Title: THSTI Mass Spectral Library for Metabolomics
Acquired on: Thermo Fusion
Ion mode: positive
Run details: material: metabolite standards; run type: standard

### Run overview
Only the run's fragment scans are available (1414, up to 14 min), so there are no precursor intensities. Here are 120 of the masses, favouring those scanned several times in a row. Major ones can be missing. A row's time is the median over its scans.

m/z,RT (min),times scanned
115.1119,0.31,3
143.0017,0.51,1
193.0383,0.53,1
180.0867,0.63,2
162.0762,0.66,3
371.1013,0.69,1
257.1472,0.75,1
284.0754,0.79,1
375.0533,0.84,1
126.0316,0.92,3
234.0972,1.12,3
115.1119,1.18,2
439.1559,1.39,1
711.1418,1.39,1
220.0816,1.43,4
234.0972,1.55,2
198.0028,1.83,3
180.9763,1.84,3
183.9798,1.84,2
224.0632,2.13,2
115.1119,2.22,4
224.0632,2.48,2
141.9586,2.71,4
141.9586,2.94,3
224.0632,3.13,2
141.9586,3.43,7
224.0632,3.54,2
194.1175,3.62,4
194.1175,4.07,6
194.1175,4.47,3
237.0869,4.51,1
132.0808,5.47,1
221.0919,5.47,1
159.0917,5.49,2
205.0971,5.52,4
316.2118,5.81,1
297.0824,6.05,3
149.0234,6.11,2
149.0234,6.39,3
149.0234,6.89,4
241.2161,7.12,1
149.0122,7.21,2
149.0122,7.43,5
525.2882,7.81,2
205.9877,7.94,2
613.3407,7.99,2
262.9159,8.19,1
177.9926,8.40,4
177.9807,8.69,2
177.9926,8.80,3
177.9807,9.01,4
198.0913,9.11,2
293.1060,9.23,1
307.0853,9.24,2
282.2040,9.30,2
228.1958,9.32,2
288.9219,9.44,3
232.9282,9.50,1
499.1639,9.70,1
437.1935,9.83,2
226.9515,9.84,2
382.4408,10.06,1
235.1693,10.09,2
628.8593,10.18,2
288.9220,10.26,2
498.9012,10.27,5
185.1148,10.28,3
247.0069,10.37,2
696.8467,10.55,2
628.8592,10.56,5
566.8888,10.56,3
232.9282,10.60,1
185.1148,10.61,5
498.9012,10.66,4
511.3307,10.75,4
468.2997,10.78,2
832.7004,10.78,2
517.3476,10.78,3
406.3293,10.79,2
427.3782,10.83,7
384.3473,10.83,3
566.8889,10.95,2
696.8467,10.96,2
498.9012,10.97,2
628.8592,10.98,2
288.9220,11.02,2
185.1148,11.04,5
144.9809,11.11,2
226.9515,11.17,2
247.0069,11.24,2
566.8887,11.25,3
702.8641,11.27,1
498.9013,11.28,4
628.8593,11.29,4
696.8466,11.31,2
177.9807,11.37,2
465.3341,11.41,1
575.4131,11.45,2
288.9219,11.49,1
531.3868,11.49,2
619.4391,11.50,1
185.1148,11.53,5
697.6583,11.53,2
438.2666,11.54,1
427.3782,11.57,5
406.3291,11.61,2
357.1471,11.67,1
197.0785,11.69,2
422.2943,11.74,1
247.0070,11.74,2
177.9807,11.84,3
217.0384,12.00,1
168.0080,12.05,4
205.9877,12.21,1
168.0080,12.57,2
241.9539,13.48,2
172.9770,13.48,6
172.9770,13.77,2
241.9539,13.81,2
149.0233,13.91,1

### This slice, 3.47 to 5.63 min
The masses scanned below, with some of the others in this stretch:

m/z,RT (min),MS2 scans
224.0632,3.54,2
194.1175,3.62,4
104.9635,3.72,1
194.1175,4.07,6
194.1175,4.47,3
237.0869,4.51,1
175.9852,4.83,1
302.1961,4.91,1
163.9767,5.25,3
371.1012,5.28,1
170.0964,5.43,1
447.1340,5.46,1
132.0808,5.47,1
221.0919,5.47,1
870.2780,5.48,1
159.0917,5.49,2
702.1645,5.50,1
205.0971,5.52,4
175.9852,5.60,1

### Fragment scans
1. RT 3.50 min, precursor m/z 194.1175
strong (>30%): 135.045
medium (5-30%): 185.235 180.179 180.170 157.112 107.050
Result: Ion formula C11H16NO2+; adduct and structure open. Confidence 0.97.

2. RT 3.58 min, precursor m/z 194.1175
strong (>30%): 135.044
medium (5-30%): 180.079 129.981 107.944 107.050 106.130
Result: Losses from the precursor: C3H9N to 135.044. Tentatively (4-carboxyphenyl)methyl-trimethylazanium, C[N+](C)(C)Cc1ccc(C(=O)O)cc1 (C11H16NO2, [M]+). Confidence 0.55.
Ranked candidates for C11H16NO2 [M]+:
- (4-carboxyphenyl)methyl-trimethylazanium, C[N+](C)(C)Cc1ccc(C(=O)O)cc1: 0.55
- (3-carboxyphenyl)methyl-trimethylazanium, C[N+](C)(C)Cc1cccc(C(=O)O)c1: 0.06
- none of these: 0.39

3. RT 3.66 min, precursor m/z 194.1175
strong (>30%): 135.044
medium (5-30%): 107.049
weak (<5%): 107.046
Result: Ion formula C11H16NO2+; adduct and structure open. Confidence 0.99.

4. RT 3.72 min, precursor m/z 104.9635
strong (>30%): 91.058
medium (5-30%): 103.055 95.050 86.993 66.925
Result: No confident formula. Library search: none.

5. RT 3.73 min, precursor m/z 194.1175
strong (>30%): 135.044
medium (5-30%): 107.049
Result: Ion formula C11H16NO2+; adduct and structure open. Confidence 0.99.

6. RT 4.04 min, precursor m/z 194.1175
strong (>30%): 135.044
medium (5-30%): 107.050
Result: Ion formula C11H16NO2+; adduct and structure open. Confidence 0.98.

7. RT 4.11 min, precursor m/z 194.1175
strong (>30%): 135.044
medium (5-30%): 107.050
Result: Ion formula C11H16NO2+; adduct and structure open. Confidence 0.99.

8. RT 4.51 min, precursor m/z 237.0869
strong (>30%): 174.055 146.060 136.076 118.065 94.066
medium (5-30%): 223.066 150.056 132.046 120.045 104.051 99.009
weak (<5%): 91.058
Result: C11H12N2O4, seen as [M+H]+; assigned to Formylkynurenine, NC(CC(=O)c1ccccc1NC=O)C(=O)O. Confidence 0.96.
Ranked candidates for C11H12N2O4 [M+H]+:
- Formylkynurenine, NC(CC(=O)c1ccccc1NC=O)C(=O)O: 0.96
- none of these: 0.04

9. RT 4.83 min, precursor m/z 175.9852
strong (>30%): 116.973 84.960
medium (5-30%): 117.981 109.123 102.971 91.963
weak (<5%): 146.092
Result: Likely inorganic or metal-containing ion. Confidence 0.80.

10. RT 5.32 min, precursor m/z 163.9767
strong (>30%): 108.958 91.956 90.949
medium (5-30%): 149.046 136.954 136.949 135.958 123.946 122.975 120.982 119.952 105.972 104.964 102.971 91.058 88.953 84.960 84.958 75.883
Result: Likely inorganic or metal-containing ion. Confidence 0.80.

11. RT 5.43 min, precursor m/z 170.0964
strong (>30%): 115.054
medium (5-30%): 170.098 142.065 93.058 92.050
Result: Ion formula C12H12N+; adduct and structure open. Confidence 1.00.

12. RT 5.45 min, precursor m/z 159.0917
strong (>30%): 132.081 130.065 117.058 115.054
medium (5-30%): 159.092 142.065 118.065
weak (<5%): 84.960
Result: C10H11N2+; most likely C10H10N2 as [M+H]+. No structure assigned. Confidence 0.94.
Ranked candidates for C10H10N2 [M+H]+:
- 1,2,3,4-tetrahydropyrrolo[2,3-b]indole, c1ccc2c3c([nH]c2c1)NCC3: 0.25
- 3-(aziridin-2-yl)-1H-indole, c1ccc2c(C3CN3)c[nH]c2c1: 0.10
- 2-(1H-indol-3-yl)ethanimine, N=CCc1c[nH]c2ccccc12: 0.06
- none of these: 0.59

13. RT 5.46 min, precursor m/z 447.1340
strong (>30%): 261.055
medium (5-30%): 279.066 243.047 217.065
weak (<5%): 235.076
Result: Tentative formulas, best first: C20H23N4O6S+ 0.23. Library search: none.

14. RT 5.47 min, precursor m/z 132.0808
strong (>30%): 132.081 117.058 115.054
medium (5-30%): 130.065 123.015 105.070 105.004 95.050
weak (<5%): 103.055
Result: Ion formula C9H10N+; adduct and structure open. Possibly formed in the source. Confidence 1.00.

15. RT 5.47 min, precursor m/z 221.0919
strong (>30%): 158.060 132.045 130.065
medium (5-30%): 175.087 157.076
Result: Losses from the precursor: CH2O2 to 175.087, CH2O2 + H2O to 157.076. Tentatively Oxindolylalanine, NC(CC1C(=O)Nc2ccccc21)C(=O)O (C11H12N2O3, [M+H]+). Confidence 0.57.
Ranked candidates for C11H12N2O3 [M+H]+:
- Oxindolylalanine, NC(CC1C(=O)Nc2ccccc21)C(=O)O: 0.57
- O=C(O)C1CC2c3ccccc3NOC2N1: 0.06
- O=C(O)C1CC2(O)c3ccccc3NC2N1: 0.05
- none of these: 0.32

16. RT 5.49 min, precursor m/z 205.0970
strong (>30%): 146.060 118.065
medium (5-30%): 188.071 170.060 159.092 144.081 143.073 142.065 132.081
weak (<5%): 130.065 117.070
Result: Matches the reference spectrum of Tryptophan. Formula C11H12N2O2, ion [M+H]+, structure O=C(O)C(N)Cc1c[nH]c2ccccc12.

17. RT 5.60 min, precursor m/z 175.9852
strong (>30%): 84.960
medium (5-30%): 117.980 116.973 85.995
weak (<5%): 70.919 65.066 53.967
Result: Likely inorganic or metal-containing ion. Confidence 0.80.

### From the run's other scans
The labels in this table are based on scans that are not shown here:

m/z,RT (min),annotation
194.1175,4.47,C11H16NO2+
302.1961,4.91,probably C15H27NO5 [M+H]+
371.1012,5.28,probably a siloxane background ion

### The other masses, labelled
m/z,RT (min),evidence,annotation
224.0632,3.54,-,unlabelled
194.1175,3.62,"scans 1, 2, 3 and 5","tentatively (4-carboxyphenyl)methyl-trimethylazanium, C11H16NO2 [M]+, usually a lab contaminant"
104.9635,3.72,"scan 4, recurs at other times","unlabelled (perhaps background, or a peak's tail)"
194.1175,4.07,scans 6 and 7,C11H16NO2+
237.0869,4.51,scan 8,"Formylkynurenine, C11H12N2O4 [M+H]+"
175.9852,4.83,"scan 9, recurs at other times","probably an inorganic or metal-containing ion (perhaps background, or a peak's tail)"
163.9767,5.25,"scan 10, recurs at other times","probably an inorganic or metal-containing ion (perhaps background, or a peak's tail)"
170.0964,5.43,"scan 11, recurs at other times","C12H12N+ (perhaps background, or a peak's tail)"
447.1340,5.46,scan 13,unlabelled
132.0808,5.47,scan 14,C9H10N+
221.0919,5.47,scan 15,"tentatively Oxindolylalanine, C11H12N2O3 [M+H]+"
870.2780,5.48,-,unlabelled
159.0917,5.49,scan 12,probably C10H10N2 [M+H]+
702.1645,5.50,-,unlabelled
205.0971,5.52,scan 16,"putatively Tryptophan, C11H12N2O2 [M+H]+"
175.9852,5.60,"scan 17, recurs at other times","probably an inorganic or metal-containing ion (perhaps background, or a peak's tail)"